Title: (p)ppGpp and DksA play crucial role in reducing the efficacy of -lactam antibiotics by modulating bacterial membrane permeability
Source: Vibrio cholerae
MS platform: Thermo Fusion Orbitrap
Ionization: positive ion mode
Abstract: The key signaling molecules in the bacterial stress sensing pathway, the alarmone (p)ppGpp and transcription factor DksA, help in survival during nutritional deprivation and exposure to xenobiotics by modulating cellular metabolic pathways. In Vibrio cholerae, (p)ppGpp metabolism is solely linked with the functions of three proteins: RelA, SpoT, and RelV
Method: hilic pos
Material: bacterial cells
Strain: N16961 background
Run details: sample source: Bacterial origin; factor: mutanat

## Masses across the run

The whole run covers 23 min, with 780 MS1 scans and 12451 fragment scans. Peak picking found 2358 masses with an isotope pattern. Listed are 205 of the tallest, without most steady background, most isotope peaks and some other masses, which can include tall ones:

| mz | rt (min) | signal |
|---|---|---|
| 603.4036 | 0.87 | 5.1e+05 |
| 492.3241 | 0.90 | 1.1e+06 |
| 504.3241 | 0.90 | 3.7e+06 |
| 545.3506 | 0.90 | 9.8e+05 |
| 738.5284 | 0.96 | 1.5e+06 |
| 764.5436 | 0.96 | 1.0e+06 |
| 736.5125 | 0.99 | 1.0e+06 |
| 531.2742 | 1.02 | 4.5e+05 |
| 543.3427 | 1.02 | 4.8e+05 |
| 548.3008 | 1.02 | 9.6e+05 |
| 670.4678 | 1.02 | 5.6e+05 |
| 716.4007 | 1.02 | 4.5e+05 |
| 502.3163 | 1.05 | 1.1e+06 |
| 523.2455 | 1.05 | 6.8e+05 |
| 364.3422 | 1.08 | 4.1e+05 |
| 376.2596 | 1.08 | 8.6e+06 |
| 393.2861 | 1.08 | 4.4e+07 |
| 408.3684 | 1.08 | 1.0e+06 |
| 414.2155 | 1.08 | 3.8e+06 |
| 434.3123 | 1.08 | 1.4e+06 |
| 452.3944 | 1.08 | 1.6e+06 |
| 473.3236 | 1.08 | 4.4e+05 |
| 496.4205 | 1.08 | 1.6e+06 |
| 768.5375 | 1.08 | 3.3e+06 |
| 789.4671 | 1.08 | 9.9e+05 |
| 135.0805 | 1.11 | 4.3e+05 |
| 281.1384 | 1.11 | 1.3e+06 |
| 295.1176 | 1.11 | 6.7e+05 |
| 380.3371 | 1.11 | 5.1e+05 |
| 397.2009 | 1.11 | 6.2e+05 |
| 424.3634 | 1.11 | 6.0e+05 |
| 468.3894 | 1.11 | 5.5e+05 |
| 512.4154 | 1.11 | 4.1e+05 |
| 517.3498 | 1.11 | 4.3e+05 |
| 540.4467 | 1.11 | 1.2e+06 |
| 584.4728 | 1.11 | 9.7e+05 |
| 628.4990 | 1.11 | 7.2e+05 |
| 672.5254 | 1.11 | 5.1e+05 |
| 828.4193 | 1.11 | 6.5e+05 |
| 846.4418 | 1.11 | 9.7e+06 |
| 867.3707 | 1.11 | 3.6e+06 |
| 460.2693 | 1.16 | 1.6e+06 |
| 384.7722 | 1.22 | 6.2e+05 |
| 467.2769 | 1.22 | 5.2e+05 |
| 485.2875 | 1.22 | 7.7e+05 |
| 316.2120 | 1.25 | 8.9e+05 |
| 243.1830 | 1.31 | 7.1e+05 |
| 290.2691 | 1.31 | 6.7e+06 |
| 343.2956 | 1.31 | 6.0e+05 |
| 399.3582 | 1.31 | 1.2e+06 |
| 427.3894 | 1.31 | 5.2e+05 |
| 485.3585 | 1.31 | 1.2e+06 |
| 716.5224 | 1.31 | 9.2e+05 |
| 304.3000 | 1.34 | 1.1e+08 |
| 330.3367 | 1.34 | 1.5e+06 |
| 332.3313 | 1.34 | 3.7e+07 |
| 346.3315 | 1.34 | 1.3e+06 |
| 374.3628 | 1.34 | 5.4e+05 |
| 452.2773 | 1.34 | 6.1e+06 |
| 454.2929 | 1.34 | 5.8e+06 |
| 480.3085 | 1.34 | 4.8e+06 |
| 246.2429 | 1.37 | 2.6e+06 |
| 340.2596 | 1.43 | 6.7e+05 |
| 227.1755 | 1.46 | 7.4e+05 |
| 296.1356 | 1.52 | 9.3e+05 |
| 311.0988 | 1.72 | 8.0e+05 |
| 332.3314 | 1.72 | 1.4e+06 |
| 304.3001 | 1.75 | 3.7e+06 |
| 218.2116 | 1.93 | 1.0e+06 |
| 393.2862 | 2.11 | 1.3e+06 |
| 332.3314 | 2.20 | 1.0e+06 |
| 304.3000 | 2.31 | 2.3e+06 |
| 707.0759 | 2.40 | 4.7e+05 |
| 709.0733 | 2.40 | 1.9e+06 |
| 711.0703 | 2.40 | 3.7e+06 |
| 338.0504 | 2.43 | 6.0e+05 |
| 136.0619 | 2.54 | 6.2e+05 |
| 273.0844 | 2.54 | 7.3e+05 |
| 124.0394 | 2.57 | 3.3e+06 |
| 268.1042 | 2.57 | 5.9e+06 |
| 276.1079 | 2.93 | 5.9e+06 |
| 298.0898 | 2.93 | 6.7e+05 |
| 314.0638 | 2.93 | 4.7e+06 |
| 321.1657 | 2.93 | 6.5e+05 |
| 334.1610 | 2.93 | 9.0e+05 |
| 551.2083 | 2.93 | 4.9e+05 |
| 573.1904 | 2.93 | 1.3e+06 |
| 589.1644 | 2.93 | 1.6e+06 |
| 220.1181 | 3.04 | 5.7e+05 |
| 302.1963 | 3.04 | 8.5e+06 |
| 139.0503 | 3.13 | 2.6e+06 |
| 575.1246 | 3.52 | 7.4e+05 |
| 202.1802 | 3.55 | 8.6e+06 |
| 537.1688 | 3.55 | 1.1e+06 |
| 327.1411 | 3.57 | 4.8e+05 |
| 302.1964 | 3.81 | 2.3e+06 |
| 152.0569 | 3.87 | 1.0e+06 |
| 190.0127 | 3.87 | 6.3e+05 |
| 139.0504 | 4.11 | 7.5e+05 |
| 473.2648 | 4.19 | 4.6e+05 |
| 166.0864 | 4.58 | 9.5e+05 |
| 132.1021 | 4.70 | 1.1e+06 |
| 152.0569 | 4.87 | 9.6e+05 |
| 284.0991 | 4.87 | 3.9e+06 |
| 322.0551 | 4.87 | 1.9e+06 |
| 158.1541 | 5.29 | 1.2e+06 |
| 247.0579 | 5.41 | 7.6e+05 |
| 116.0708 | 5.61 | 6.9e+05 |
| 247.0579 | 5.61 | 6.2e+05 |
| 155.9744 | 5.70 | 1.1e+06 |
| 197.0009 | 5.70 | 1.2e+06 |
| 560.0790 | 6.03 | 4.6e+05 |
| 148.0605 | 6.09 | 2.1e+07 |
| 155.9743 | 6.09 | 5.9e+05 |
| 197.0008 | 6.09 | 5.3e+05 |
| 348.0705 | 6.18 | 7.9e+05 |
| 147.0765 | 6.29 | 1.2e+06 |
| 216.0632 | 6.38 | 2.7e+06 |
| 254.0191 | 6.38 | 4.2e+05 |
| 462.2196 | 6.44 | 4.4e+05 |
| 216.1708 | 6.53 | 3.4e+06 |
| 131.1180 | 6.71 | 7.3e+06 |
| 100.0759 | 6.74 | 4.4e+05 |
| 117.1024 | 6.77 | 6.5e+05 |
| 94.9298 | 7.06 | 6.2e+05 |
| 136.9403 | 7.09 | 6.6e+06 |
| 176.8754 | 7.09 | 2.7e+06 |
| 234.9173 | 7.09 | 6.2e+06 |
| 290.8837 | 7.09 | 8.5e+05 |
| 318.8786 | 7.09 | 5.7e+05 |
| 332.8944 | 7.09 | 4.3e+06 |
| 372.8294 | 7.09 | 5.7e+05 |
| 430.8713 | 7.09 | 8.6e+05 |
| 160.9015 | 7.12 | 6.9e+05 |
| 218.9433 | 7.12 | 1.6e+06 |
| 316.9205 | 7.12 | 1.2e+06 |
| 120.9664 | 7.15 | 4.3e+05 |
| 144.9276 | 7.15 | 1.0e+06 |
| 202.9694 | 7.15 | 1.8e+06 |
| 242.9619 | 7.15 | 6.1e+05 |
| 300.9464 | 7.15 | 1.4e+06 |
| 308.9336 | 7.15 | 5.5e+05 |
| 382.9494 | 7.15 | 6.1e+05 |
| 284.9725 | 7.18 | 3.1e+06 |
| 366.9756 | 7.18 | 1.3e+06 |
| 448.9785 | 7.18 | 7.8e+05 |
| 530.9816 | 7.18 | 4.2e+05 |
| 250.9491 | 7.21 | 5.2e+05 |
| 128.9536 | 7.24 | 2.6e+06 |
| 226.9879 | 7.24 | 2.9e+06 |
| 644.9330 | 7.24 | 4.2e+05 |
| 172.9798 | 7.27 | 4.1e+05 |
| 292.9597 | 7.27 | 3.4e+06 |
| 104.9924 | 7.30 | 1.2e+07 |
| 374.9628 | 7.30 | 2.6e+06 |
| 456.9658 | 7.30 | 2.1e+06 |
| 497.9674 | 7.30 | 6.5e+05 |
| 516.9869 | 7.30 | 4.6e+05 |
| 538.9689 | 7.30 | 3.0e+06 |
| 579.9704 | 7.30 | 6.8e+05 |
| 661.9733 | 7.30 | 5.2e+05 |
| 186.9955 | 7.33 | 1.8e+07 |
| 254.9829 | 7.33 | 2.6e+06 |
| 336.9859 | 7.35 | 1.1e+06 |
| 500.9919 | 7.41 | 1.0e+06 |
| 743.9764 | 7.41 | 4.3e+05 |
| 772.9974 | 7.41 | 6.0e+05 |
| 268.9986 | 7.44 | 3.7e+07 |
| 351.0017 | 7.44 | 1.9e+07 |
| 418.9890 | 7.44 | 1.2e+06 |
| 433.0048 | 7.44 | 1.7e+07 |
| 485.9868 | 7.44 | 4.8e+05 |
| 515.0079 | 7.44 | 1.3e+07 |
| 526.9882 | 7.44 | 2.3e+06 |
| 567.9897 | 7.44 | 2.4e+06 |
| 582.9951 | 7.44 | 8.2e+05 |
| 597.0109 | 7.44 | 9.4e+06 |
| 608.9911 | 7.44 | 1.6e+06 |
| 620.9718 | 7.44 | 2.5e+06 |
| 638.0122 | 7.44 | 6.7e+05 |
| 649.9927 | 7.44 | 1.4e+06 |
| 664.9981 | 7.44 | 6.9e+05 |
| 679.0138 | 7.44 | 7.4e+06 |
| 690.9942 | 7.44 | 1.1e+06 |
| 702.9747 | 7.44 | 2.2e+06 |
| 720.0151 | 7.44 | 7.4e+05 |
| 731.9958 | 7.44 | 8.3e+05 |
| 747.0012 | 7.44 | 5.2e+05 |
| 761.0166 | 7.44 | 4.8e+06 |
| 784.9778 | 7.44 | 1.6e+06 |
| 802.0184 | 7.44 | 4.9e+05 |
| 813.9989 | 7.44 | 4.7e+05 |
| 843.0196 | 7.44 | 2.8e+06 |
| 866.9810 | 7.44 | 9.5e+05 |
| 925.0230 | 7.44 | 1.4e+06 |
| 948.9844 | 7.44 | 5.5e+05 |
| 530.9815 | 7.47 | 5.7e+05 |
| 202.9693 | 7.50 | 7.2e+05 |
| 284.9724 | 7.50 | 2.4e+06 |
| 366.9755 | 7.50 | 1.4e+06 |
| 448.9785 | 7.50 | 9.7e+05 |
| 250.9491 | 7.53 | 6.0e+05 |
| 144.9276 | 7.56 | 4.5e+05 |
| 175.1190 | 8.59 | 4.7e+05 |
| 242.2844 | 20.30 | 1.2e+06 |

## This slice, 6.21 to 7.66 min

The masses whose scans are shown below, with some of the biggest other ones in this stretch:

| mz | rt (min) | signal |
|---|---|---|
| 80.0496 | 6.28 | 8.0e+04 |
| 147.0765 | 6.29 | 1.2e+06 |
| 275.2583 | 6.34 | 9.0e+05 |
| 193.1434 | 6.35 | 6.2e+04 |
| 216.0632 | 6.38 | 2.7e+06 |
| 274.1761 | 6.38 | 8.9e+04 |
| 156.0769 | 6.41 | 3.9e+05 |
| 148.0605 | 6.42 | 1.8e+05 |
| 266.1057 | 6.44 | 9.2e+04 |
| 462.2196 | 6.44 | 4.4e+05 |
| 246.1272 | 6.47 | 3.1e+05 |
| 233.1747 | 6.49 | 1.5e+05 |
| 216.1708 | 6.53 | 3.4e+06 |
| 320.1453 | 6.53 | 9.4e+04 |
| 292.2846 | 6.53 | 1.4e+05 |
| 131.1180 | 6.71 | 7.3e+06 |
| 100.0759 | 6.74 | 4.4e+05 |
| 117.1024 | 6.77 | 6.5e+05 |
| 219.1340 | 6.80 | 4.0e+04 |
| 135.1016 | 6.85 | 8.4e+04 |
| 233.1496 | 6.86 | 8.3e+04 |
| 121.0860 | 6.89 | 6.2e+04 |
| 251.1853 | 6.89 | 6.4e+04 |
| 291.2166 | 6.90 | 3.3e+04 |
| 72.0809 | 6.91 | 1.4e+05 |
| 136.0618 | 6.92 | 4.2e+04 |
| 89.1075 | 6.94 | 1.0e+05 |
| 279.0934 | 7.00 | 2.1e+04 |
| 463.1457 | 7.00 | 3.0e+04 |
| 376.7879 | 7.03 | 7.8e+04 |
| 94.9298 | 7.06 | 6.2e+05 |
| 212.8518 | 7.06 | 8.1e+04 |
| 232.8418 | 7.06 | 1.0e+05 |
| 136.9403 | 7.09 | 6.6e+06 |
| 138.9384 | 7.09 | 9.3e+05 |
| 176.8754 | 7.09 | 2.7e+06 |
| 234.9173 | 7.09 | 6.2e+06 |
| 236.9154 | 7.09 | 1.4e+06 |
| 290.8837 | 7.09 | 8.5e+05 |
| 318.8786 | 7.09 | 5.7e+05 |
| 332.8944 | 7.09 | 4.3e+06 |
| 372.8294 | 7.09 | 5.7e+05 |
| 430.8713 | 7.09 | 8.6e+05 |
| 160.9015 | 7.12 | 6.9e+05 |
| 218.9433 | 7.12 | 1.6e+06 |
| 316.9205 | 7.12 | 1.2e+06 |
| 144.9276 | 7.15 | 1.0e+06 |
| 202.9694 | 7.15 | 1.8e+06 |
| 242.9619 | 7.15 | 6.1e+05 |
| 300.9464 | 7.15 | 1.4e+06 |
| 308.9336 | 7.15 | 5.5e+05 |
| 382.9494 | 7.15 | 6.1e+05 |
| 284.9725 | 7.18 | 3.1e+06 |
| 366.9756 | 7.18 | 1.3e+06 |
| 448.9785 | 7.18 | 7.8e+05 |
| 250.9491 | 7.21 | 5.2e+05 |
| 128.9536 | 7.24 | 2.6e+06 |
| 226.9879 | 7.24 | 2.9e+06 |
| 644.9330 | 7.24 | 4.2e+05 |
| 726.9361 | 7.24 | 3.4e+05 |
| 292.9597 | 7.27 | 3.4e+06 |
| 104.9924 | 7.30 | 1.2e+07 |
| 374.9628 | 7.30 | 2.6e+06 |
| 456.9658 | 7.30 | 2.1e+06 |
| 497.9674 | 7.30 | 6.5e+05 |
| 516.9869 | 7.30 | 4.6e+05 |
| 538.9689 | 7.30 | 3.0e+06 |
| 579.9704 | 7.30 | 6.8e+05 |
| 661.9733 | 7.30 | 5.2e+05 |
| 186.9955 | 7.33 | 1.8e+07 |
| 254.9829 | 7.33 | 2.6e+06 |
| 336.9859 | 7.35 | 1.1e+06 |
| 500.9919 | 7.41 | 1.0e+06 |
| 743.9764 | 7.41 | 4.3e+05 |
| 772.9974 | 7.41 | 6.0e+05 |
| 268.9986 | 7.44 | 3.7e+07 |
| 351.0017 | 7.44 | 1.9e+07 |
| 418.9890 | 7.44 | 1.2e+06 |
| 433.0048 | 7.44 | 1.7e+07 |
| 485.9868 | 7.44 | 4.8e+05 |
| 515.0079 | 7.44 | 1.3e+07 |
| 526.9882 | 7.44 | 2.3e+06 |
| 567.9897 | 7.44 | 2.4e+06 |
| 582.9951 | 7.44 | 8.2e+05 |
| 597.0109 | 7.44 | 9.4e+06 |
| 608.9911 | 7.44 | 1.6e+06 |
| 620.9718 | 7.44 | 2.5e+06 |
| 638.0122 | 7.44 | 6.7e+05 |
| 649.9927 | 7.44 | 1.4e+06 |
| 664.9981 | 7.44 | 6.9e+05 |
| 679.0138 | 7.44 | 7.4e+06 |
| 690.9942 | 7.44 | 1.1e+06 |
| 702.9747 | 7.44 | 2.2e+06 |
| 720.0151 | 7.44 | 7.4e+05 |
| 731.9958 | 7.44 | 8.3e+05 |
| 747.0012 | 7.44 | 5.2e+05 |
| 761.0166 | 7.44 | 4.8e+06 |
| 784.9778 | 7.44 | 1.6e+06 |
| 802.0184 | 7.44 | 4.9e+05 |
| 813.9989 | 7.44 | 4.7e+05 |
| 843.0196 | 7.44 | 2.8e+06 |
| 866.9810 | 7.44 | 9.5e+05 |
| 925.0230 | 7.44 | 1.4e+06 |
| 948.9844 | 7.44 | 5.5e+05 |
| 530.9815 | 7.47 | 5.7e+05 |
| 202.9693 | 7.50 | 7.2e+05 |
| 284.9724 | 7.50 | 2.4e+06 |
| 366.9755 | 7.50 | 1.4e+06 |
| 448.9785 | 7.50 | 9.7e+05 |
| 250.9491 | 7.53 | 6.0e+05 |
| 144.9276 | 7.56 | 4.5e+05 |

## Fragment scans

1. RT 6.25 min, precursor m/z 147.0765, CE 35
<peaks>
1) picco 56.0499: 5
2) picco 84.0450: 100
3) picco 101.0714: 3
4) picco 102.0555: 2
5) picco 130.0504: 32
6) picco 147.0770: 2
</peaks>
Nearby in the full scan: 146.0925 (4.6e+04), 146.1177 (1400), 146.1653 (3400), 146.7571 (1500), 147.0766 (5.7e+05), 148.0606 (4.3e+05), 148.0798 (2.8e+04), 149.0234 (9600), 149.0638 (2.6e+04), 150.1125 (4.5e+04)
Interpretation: Putatively Glutamine (C5H10N2O3, [M+H]+): C(CC(N)C(=O)O)C(=N)O.
Peaks:
147.0770 C5H11N2O3+ precursor
130.0504 C5H8NO3+ loss of NH3
102.0555 C4H8NO2+ loss of CH3NO
101.0714 C4H9N2O+ loss of CH2O2
84.0450 C4H6NO+ loss of CH5NO2
56.0499 C3H6N+ loss of C2H5NO3

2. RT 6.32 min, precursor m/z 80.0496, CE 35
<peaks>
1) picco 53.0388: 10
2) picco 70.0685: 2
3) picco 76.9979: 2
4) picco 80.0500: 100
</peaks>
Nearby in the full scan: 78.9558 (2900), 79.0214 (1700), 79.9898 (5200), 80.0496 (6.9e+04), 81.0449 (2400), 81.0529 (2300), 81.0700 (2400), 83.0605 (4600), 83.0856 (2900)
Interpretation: The ion is C5H6N+. Confidence 1.00.
Peaks:
80.0500 C5H6N+ precursor
53.0388 C4H5+ loss of HCN

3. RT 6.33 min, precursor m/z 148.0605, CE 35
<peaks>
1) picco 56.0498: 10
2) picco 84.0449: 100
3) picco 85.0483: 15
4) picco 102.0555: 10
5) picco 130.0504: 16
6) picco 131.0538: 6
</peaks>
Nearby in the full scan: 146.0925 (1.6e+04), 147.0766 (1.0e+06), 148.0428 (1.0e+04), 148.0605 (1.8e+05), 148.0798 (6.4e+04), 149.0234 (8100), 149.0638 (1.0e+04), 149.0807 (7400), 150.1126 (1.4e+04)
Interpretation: [M+H]+, C5H9NO4, NC(CCC(=O)O)C(=O)O, glutamic acid [level 2].
Peaks:
130.0504 C5H8NO3+ loss of H2O
102.0555 C4H8NO2+ loss of CH2O2
84.0449 C4H6NO+ loss of CH2O2 + H2O
56.0498 C3H6N+ loss of C2H4O4

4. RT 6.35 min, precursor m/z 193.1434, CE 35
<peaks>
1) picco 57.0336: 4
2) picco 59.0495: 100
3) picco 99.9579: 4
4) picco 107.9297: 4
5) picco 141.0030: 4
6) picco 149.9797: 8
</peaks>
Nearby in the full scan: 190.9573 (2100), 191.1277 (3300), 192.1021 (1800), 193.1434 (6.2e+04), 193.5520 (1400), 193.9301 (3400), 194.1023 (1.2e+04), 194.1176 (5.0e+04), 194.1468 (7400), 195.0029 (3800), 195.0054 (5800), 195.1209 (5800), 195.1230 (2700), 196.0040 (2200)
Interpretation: Ion C9H21O4+, likely [M+H]+ of C9H20O4; structure open. Confidence 0.94.
Structure candidates for C9H20O4 [M+H]+, most likely first:
2-[2-(2-hydroxypropoxy)propoxy]propan-1-ol, CC(O)COC(C)COC(C)CO 0.06
1-[2-(2-hydroxypropoxy)propoxy]propan-2-ol, CC(O)COCC(C)OCC(C)O 0.06
something else 0.88
Peaks:
59.0495 C3H7O+ loss of C6H14O3
57.0336 C3H5O+

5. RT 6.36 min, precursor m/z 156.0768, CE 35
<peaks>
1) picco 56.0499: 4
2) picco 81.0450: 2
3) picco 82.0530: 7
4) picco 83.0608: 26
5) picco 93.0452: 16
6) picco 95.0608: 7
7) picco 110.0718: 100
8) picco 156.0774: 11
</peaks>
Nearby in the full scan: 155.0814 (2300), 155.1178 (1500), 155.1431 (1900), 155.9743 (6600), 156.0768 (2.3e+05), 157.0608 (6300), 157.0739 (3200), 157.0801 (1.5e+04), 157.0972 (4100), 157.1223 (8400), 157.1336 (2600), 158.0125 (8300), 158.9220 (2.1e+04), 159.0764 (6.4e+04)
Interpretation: Level 2: histidine | C6H9N3O2 | [M+H]+ | NC(Cc1cnc[nH]1)C(=O)O.
Peaks:
156.0774 C6H10N3O2+ precursor
110.0718 C5H8N3+ histidine immonium
95.0608 C5H7N2+ loss of CH3NO2
93.0452 C5H5N2+ loss of CH5NO2
83.0608 C4H7N2+ from *Cc1cnc[nH]1
81.0450 C4H5N2+ from *Cc1cnc[nH]1
56.0499 C3H6N+ loss of C3H4N2O2

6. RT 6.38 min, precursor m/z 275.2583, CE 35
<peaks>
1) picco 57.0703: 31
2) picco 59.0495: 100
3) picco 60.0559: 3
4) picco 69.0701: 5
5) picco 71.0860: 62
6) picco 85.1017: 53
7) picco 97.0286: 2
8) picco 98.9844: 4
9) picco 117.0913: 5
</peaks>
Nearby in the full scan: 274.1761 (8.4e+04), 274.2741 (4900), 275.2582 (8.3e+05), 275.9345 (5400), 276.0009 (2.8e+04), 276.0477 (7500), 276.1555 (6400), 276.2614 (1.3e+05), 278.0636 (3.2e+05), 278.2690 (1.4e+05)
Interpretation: Ion C16H35O3+, likely [M+H]+ of C16H34O3; structure open. Confidence 0.98.
Structure candidates for C16H34O3 [M+H]+, most likely first:
1-(1-decoxypropan-2-yloxy)propan-2-ol, CCCCCCCCCCOCC(C)OCC(C)O 0.11
CC(C)CCCC(C)CCOCC(C)OCC(C)O (in silico) 0.08
something else 0.81
Peaks:
117.0913 C6H13O2+ loss of C10H22O
85.1017 C6H13+ loss of C10H22O3
71.0860 C5H11+
69.0701 C5H9+
59.0495 C3H7O+
57.0703 C4H9+

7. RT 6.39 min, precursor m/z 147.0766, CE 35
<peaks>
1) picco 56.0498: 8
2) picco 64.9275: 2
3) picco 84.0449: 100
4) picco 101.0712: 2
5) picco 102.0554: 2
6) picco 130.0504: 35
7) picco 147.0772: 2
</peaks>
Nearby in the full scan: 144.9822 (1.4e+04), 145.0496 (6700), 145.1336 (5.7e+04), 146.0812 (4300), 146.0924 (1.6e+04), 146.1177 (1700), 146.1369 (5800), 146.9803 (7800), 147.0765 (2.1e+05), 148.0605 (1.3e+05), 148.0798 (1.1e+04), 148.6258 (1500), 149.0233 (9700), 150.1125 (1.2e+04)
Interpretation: Putatively Glutamine (C5H10N2O3, [M+H]+): O=C(O)C(N)CCC(=N)O.
Peaks:
147.0772 C5H11N2O3+ precursor
130.0504 C5H8NO3+ loss of NH3
102.0554 C4H8NO2+ loss of CH3NO
101.0712 C4H9N2O+ loss of CH2O2
84.0449 C4H6NO+ loss of CH5NO2
56.0498 C3H6N+ loss of C2H5NO3

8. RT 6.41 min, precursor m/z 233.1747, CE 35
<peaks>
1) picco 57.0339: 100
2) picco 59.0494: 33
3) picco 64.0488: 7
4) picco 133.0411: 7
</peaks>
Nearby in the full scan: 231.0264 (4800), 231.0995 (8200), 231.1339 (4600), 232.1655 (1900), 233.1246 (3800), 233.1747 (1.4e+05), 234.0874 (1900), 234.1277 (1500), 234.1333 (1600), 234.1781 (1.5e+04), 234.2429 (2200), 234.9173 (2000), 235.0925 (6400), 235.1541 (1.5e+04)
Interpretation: The ion is C12H25O4+. Confidence 0.95.
Peaks:
59.0494 C3H7O+ loss of C9H18O3
57.0339 C3H5O+ loss of C9H20O3

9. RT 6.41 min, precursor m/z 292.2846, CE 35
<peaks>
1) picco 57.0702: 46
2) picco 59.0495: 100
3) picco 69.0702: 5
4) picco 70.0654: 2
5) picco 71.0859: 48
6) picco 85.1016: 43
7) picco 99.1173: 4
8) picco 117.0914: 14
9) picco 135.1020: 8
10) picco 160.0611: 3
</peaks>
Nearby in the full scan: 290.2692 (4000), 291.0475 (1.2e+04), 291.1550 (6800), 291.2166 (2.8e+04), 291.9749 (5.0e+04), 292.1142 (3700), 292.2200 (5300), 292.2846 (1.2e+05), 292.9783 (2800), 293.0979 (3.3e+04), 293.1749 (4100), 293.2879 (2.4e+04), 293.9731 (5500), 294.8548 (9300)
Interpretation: Ion C16H38NO3+, likely [M+NH4]+ of C16H34O3; structure open. Confidence 0.95.
Peaks:
135.1020 C6H15O3+ loss of C10H23N
117.0914 C6H13O2+
85.1016 C6H13+
71.0859 C5H11+
69.0702 C5H9+
59.0495 C3H7O+
57.0702 C4H9+

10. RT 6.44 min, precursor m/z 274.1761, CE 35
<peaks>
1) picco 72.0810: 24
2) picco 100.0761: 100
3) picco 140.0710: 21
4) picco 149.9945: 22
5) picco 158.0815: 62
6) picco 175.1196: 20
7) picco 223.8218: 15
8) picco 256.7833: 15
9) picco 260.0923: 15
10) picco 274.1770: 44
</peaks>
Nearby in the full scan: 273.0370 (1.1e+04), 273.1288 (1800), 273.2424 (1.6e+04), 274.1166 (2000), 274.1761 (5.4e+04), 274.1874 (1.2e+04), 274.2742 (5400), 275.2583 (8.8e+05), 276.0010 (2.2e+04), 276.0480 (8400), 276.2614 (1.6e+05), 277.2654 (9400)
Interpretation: Ion C12H24N3O4+, likely [M+H]+ of C12H23N3O4; structure open. A better scan would help confirm this. Confidence 0.90.
Structure candidates for C12H23N3O4 [M+H]+, most likely first:
CC(=O)NCCCNCCCNC(=O)CCC(=O)O (in silico) 0.18
something else 0.82
Peaks:
274.1770 C12H24N3O4+ precursor
158.0815 C7H12NO3+ loss of C5H12N2O
140.0710 C7H10NO2+ loss of C5H14N2O2
100.0761 C5H10NO+ loss of C7H14N2O3
72.0810 C4H10N+

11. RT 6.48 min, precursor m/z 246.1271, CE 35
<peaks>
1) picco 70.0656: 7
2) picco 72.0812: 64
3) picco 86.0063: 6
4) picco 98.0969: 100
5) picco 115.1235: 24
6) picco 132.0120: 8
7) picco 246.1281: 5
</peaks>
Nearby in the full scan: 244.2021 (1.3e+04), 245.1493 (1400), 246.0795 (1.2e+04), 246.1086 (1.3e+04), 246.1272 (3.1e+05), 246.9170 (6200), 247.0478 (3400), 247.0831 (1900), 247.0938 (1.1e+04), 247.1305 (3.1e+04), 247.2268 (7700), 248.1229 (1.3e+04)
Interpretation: Ion formula probably C10H20N3O2S+. Confidence 0.68.
Peaks:
246.1281 C10H20N3O2S+ precursor
132.0120 C4H6NO2S+ loss of C6H14N2
115.1235 C6H15N2+ loss of C4H5NO2S
98.0969 C6H12N+ loss of C4H8N2O2S
86.0063 C3H4NS+ loss of C7H16N2O2
72.0812 C4H10N+ loss of C6H10N2O2S
70.0656 C4H8N+ loss of C6H12N2O2S

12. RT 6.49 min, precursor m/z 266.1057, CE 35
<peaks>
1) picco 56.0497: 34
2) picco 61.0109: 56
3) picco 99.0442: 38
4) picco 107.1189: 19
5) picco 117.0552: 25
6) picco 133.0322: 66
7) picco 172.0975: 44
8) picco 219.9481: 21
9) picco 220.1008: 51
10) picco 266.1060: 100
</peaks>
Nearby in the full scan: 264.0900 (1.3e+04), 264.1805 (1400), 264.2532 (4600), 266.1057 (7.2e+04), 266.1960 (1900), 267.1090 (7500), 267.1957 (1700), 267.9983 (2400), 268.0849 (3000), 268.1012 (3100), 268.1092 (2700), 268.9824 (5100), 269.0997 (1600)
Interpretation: Ion C10H20NO5S+, likely [M+H]+ of C10H19NO5S; structure open. Confidence 0.92.
Peaks:
266.1060 C10H20NO5S+ precursor
220.1008 C9H18NO3S+ loss of CH2O2
172.0975 C8H14NO3+ loss of C2H6O2S
133.0322 C5H9O2S+ loss of C5H11NO3
117.0552 C5H9O3+ loss of C5H11NO2S
99.0442 C5H7O2+ loss of C5H13NO3S
61.0109 C2H5S+
56.0497 C3H6N+

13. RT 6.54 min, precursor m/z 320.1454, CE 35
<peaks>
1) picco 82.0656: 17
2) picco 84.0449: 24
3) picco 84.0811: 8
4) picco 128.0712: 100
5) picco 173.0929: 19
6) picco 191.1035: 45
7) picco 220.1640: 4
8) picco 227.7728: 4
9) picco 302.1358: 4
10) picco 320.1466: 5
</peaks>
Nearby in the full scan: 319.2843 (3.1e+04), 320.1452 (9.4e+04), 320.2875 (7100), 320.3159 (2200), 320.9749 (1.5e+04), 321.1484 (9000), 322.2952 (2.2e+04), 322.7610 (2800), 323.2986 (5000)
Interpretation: The ion is C12H22N3O7+. Confidence 1.00.
Peaks:
320.1466 C12H22N3O7+ precursor
302.1358 C12H20N3O6+ loss of H2O
191.1035 C7H15N2O4+ loss of C5H7NO3
173.0929 C7H13N2O3+ loss of C5H9NO4
128.0712 C6H10NO2+ loss of C6H12N2O5
84.0811 C5H10N+
84.0449 C4H6NO+
82.0656 C5H8N+

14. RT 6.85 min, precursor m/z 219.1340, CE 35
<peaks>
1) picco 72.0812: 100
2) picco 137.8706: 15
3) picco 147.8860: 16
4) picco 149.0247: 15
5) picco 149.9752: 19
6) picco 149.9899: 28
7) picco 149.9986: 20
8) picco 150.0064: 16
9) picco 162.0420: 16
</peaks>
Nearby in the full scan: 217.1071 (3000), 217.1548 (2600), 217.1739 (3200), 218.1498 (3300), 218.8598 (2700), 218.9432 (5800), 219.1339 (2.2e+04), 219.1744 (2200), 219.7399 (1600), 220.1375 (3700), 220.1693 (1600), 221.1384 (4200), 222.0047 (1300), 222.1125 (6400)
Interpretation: Ion formula probably C9H19N2O4+. Much of the strong signal is not assigned to this ion.

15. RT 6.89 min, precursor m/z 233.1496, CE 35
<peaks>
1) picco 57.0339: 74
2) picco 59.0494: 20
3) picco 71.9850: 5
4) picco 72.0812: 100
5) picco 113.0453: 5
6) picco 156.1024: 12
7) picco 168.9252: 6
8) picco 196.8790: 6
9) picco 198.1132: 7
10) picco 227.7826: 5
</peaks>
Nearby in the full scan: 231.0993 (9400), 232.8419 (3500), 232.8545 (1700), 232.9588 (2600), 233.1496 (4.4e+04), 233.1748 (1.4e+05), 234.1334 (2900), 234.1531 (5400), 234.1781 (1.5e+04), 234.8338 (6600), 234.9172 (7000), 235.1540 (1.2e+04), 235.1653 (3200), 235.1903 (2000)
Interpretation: The ion is C10H21N2O4+. Confidence 0.98.
Peaks:
198.1132 C10H16NO3+ loss of H2O + NH3
156.1024 C8H14NO2+ loss of C2H7NO2
72.0812 C4H10N+ loss of C6H11NO4
59.0494 C3H7O+ loss of C7H14N2O3
57.0339 C3H5O+ loss of C7H16N2O3

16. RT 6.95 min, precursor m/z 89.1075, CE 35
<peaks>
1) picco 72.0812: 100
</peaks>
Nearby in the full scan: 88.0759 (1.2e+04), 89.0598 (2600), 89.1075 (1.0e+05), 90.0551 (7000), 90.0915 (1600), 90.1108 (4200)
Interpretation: Ion C4H13N2+, likely [M+H]+ of C4H12N2; structure open. A better scan would help confirm this. Confidence 0.72.
Structure candidates for C4H12N2 [M+H]+, most likely first:
Putrescine, NCCCCN 0.14
1,1-Dimethylethylenediamine, CN(C)CCN 0.05
N-Ethylethylenediamine, CCNCCN 0.04
3-aminopropyl(methanidyl)azanium, [CH2-][NH2+]CCCN 0.04
something else 0.73
Peaks:
72.0812 C4H10N+ loss of NH3

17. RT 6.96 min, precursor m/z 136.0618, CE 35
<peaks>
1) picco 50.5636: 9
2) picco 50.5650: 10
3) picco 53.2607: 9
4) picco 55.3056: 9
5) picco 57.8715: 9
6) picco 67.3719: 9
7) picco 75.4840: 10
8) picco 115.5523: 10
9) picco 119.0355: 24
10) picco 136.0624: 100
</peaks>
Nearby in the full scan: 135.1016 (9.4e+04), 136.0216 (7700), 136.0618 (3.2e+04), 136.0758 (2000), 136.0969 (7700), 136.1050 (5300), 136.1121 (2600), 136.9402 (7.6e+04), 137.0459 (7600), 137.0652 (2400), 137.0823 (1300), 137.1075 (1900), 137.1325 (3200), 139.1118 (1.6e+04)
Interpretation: The ion is C5H6N5+. A better scan would help confirm this.

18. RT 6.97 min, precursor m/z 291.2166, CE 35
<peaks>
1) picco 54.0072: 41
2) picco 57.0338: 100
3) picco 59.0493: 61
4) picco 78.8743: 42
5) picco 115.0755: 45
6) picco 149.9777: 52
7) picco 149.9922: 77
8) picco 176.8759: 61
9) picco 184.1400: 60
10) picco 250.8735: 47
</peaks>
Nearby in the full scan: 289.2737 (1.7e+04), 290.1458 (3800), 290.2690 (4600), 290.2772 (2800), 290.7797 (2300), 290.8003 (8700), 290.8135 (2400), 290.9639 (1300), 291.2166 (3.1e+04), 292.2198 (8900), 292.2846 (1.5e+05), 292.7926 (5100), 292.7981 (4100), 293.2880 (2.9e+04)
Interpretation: Ion formula probably C15H31O5+. A better scan would help confirm this. Much of the strong signal is not assigned to this ion.

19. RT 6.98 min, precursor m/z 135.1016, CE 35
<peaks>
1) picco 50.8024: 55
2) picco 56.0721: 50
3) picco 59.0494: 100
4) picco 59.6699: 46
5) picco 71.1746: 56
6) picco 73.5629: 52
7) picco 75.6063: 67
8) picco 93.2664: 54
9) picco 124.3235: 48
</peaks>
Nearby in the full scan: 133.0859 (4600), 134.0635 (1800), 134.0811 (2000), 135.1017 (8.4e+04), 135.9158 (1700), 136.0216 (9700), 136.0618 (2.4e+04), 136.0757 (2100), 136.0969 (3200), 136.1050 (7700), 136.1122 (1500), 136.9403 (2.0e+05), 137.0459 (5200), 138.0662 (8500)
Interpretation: The ion is C6H15O3+. A better scan would help confirm this. Much of the strong signal is not assigned to this ion.

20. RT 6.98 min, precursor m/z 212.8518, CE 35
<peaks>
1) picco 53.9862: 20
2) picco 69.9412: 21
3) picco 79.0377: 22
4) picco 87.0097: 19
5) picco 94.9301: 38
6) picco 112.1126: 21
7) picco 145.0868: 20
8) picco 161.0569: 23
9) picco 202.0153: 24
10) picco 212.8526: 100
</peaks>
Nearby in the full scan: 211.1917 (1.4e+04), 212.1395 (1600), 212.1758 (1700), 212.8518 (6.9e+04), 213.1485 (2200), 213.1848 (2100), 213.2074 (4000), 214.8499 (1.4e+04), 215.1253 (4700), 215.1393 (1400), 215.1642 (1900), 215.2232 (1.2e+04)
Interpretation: Reads as inorganic or metal-containing ion. A better scan would help confirm this. Confidence 0.78.

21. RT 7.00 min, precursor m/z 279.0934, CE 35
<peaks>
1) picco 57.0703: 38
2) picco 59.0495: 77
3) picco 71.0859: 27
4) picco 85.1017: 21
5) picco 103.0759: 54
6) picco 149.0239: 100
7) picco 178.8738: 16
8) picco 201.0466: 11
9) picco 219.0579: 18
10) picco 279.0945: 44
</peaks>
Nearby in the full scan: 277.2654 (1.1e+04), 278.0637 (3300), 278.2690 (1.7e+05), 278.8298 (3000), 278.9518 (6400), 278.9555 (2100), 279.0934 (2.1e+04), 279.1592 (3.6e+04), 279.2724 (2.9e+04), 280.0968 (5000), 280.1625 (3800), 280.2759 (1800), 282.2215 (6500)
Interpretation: Ion formula probably C18H16OP+. The spectrum may be mixed.

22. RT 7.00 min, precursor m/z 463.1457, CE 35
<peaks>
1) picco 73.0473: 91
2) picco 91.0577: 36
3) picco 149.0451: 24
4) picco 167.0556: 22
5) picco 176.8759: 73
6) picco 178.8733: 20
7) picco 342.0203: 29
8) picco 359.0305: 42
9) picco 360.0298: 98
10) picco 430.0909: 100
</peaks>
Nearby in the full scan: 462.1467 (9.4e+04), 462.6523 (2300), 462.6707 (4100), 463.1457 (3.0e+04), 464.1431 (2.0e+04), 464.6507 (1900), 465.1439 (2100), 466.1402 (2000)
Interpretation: Reads as siloxane background ion. A better scan would help confirm this. Confidence 0.93.

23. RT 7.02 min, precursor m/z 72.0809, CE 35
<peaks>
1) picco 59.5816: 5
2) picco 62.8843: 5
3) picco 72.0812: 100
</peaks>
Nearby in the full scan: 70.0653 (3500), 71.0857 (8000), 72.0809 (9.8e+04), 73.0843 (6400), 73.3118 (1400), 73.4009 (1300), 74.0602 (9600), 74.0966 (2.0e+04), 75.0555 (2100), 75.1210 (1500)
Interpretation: Elutes with scan 16, and together they fit one molecule, C4H12N2, as [M+H]+ there and [M+H-NH3]+ here. So this ion is probably C4H10N+.

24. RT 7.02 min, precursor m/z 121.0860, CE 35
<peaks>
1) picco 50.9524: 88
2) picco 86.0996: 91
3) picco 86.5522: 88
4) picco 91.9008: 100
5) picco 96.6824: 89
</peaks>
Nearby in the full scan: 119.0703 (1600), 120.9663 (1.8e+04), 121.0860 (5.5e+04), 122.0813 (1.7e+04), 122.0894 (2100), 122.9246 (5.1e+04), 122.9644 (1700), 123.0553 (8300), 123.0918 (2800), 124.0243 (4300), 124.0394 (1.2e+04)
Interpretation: Ion formula probably C5H13O3+. Much of the strong signal is not assigned to this ion.

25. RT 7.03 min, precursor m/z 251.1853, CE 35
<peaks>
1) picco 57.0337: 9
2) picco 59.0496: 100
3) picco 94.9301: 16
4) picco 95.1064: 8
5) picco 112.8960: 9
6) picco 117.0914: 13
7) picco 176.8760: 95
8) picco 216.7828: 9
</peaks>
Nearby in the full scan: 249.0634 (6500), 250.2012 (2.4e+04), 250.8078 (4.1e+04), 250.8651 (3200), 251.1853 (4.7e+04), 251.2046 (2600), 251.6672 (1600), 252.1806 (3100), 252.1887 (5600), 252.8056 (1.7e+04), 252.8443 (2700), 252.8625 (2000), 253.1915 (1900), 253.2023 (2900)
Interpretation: Ion formula probably C12H27O5+. This ion alone may not settle the call. Confidence 0.88. The spectrum may be mixed.
Peaks:
117.0914 C6H13O2+ loss of C6H14O3
59.0496 C3H7O+ loss of C9H20O4
57.0337 C3H5O+

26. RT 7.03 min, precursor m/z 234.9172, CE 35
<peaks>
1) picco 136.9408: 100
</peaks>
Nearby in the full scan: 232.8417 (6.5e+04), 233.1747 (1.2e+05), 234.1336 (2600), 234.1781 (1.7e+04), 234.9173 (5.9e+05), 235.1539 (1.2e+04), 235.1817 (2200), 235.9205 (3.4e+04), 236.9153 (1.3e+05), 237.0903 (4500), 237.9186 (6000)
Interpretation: Reads as inorganic or metal-containing ion. A better scan would help confirm this. Confidence 0.78.

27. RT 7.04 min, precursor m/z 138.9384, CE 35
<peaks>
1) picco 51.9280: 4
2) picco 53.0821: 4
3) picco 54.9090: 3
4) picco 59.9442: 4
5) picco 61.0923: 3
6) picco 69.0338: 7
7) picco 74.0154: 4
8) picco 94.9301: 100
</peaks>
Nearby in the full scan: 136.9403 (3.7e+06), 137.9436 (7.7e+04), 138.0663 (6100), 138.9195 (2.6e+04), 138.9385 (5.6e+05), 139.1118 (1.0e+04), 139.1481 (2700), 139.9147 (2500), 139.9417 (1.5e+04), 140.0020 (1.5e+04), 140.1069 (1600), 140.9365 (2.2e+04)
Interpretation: Reads as inorganic or metal-containing ion. Confidence 0.65.

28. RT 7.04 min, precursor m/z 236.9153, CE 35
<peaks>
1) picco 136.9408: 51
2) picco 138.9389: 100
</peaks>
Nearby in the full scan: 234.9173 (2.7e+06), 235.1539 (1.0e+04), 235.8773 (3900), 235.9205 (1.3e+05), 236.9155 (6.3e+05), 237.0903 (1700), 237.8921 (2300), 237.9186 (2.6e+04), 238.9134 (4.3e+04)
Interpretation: The ion is C3H4NaO5P2S+. Confidence 0.91.

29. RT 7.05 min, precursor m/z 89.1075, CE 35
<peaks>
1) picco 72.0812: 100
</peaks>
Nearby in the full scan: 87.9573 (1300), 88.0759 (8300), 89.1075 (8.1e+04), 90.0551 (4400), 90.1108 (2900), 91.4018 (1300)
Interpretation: [M+H]+ of C4H12N2, probably Putrescine, NCCCCN. A better scan would help confirm this. Confidence 0.83.
Structure candidates for C4H12N2 [M+H]+, most likely first:
Putrescine, NCCCCN 0.83
something else 0.17
Peaks:
72.0812 C4H10N+ loss of NH3

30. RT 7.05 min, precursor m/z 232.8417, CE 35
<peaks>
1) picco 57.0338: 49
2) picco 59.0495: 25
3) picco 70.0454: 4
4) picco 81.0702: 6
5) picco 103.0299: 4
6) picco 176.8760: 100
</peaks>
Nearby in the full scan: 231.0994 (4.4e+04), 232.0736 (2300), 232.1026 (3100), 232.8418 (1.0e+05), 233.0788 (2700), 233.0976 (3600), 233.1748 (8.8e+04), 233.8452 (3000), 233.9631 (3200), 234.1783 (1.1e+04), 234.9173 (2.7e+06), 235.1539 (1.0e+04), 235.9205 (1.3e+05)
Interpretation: No formula scored well. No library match.

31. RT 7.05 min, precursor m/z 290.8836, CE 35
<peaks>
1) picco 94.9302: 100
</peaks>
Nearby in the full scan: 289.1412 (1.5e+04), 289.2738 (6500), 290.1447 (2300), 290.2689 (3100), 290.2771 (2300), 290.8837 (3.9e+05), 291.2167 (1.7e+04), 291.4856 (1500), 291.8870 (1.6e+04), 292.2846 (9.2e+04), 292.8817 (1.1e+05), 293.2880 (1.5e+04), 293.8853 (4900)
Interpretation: Reads as inorganic or metal-containing ion. A better scan would help confirm this. Confidence 0.78.

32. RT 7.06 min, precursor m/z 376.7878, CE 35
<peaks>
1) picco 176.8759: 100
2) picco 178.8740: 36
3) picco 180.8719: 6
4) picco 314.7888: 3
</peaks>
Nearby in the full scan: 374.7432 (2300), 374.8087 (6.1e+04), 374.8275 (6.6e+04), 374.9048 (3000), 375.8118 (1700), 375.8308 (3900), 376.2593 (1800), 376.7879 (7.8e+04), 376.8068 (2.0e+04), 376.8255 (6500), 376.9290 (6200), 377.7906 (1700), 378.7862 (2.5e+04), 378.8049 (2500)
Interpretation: Reads as inorganic or metal-containing ion. Confidence 0.80.

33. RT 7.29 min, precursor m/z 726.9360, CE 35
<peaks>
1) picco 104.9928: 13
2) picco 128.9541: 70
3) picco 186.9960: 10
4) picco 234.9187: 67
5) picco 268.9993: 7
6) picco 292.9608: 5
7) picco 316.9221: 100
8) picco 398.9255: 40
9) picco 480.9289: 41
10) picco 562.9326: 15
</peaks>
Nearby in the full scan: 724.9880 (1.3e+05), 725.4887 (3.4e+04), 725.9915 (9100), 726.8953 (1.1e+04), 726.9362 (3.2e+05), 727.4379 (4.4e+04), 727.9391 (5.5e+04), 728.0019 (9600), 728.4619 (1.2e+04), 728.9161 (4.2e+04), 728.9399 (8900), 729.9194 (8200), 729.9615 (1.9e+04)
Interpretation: Likely salt cluster ion: C14H24O18PNa6K2+. Confidence 0.56.

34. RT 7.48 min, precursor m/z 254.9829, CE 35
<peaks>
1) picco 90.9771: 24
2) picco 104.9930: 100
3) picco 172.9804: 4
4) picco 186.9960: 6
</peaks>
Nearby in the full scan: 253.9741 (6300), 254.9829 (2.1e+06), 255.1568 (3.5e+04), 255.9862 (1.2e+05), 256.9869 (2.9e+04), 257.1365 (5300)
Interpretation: Likely salt cluster ion: C5H7O6Na4+. Confidence 0.97.

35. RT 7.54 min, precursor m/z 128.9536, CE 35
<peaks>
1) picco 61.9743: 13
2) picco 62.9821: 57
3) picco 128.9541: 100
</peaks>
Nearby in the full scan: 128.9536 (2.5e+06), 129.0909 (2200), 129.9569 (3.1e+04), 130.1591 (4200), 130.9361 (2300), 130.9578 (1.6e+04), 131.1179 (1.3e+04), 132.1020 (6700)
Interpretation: Reads as inorganic or metal-containing ion. Confidence 0.65.

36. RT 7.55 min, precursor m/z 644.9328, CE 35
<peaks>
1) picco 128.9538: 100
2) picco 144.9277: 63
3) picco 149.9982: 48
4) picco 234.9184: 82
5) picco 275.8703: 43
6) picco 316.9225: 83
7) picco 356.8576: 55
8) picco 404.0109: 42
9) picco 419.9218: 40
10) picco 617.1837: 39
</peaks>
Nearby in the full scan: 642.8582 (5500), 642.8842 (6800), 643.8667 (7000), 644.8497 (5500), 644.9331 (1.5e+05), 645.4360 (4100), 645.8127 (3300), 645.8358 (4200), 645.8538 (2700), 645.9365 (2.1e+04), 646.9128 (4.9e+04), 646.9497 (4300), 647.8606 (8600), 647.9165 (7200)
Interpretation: Reads as inorganic or metal-containing ion. Confidence 0.65.

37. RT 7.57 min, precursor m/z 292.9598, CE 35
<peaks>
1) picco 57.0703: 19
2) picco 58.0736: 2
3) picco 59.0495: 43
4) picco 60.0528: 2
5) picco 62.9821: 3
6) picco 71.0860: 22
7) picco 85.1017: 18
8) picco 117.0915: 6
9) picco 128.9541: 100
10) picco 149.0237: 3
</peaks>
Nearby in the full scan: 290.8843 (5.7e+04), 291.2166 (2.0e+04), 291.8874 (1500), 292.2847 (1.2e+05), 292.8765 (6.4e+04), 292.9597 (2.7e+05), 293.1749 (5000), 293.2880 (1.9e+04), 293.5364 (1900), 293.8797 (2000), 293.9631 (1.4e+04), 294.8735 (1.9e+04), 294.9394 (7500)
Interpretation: No formula scored well. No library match.

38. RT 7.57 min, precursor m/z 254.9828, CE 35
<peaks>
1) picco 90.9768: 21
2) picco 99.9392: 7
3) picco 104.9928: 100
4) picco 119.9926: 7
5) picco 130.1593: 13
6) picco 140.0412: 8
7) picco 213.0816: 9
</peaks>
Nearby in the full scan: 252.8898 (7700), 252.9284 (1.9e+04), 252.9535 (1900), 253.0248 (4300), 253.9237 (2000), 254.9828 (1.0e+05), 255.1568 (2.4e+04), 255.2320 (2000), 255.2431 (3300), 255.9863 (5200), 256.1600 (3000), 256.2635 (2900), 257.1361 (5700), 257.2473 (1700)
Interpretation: Likely salt cluster ion: C5H7O6Na4+. Confidence 0.97.

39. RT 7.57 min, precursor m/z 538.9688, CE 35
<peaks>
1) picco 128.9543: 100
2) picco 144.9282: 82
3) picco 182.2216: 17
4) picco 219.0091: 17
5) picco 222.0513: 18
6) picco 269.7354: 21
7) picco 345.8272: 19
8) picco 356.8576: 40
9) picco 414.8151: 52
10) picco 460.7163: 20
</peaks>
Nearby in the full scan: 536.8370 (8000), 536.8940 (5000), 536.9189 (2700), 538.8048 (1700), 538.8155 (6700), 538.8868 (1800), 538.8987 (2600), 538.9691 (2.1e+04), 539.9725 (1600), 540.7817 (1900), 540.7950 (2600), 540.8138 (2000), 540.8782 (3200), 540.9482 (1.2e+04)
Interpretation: Reads as inorganic or metal-containing ion. Confidence 0.65.

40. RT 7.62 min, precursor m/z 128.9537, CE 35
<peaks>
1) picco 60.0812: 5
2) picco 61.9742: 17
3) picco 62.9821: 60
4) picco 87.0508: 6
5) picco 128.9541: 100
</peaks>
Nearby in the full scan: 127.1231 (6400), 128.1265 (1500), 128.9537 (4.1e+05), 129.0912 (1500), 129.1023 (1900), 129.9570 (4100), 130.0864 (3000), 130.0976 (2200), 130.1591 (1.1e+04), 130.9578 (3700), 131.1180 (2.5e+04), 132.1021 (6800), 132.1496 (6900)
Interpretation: Reads as inorganic or metal-containing ion. Confidence 0.65.

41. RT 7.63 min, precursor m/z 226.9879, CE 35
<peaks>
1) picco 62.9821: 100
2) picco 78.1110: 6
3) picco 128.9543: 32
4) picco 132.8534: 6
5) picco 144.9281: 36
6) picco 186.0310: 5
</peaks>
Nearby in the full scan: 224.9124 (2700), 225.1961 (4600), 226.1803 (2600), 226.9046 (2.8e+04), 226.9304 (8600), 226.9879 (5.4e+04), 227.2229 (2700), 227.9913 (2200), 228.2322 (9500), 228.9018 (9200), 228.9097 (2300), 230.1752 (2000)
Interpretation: Likely salt cluster ion: C4H7O5Na4+. A better scan would help confirm this. Confidence 0.95.

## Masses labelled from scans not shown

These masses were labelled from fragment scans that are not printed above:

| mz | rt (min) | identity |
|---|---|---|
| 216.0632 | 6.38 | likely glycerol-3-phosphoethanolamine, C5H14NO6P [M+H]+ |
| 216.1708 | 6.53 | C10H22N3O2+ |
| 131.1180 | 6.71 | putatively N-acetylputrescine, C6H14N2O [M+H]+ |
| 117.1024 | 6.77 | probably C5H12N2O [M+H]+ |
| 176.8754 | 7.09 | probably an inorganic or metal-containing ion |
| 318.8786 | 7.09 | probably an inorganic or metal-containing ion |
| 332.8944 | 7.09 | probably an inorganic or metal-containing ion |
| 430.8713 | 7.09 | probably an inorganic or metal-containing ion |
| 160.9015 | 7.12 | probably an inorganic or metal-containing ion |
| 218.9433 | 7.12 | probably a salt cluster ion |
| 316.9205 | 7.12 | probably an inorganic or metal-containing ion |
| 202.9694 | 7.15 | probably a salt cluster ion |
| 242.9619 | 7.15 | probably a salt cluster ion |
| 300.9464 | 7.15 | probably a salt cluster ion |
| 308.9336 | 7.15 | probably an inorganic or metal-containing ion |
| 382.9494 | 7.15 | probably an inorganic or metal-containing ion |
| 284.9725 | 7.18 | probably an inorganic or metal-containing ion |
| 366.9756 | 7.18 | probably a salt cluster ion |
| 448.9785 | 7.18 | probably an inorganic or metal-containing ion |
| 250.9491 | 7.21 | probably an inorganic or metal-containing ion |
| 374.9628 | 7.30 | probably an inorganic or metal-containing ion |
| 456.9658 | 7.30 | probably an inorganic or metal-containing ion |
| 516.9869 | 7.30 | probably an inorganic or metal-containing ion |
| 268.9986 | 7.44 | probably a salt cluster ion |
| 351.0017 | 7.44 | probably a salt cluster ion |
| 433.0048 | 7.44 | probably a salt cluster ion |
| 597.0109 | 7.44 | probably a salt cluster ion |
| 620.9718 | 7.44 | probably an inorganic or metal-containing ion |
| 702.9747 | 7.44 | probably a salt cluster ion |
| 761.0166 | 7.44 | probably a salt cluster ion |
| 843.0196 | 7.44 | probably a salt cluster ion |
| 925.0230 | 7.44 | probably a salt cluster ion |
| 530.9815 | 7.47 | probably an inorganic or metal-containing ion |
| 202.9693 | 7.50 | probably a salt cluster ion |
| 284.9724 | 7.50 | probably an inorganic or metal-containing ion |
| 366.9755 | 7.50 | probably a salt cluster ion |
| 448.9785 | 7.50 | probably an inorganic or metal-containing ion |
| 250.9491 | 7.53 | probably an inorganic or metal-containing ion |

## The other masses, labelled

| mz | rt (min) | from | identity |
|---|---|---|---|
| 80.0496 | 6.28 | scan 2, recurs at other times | C5H6N+ (perhaps background, or a peak's tail) |
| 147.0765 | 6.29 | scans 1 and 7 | putatively Glutamine, C5H10N2O3 [M+H]+ |
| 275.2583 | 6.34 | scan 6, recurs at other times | probably C16H34O3 [M+H]+ (perhaps background, or a peak's tail) |
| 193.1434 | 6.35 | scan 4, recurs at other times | probably C9H20O4 [M+H]+ (perhaps background, or a peak's tail) |
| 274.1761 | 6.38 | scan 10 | probably C12H23N3O4 [M+H]+ |
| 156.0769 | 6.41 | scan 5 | putatively histidine, C6H9N3O2 [M+H]+ |
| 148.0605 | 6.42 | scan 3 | putatively glutamic acid, C5H9NO4 [M+H]+ |
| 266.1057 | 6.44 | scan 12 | probably C10H19NO5S [M+H]+ |
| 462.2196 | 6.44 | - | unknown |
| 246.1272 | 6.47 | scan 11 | tentatively C10H20N3O2S+ |
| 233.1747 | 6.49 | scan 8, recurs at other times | C12H25O4+ (perhaps background, or a peak's tail) |
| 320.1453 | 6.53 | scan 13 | C12H22N3O7+ |
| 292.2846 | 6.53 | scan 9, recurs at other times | probably C16H34O3 [M+NH4]+ (perhaps background, or a peak's tail) |
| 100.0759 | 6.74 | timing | probably [M+H-NH3]+ of the molecule that gives 117.1024 (C5H12N2O) |
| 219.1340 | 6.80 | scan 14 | tentatively C9H19N2O4+ (the spectrum may be mixed) |
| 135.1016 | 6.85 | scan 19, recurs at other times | probably C6H15O3+ (the spectrum may be mixed) (perhaps background, or a peak's tail) |
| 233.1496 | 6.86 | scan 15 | C10H21N2O4+ |
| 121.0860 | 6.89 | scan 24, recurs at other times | tentatively C5H13O3+ (the spectrum may be mixed) (perhaps background, or a peak's tail) |
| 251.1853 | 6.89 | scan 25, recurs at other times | tentatively C12H27O5+ (the spectrum may be mixed) (perhaps background, or a peak's tail) |
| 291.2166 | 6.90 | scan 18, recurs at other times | tentatively C15H31O5+ (the spectrum may be mixed) (perhaps background, or a peak's tail) |
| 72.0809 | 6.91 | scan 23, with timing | probably [M+H-NH3]+ of the molecule that gives 89.1075 (likely Putrescine) |
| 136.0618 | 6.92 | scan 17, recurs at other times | probably C5H6N5+ (perhaps background, or a peak's tail) |
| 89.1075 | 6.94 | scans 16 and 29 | likely Putrescine, C4H12N2 [M+H]+ |
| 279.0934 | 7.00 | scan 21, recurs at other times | tentatively C18H16OP+ (the spectrum may be mixed) (perhaps background, or a peak's tail) |
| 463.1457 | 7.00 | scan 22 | probably a siloxane background ion |
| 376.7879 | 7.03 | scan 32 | probably an inorganic or metal-containing ion |
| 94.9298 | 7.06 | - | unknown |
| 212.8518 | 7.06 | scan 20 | probably an inorganic or metal-containing ion |
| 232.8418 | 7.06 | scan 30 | unknown |
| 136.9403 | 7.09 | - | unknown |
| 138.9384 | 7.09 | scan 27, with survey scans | probably an isotope peak of 136.9403 |
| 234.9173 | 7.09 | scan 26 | probably an inorganic or metal-containing ion |
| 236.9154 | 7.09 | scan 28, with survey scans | probably an isotope peak of 234.9173, and not the ion that its scan alone suggests |
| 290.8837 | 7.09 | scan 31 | probably an inorganic or metal-containing ion |
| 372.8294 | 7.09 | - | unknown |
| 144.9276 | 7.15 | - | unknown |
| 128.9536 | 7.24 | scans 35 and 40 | probably an inorganic or metal-containing ion |
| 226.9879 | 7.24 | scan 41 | probably a salt cluster ion |
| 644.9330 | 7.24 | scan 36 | probably an inorganic or metal-containing ion |
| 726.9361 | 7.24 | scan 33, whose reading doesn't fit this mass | unknown |
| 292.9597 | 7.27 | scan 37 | unknown |
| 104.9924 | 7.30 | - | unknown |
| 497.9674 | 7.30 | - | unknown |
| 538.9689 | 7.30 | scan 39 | probably an inorganic or metal-containing ion |
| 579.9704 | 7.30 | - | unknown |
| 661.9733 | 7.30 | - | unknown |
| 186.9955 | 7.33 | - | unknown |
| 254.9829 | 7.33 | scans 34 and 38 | probably a salt cluster ion |
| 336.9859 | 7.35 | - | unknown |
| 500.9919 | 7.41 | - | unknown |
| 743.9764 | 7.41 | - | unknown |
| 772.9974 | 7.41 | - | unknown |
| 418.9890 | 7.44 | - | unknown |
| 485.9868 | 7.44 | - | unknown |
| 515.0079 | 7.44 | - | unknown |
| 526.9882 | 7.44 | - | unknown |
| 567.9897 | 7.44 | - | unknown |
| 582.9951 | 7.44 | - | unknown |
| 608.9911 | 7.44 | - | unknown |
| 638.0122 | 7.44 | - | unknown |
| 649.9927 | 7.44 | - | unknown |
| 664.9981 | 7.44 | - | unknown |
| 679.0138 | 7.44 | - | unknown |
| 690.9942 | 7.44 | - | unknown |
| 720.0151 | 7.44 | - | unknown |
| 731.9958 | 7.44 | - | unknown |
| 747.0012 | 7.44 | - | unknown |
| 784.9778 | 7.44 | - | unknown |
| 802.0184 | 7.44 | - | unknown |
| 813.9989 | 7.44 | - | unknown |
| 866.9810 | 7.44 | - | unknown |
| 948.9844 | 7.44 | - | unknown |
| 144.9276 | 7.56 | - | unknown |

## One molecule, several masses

- At 6.77 min, 2 masses probably come from one molecule, C5H12N2O: 117.1024 [M+H]+ and 100.0759 [M+H-NH3]+.
- At 6.94 min, 2 masses probably come from one molecule, likely Putrescine (C4H12N2): 89.1075 [M+H]+ and 72.0809 [M+H-NH3]+.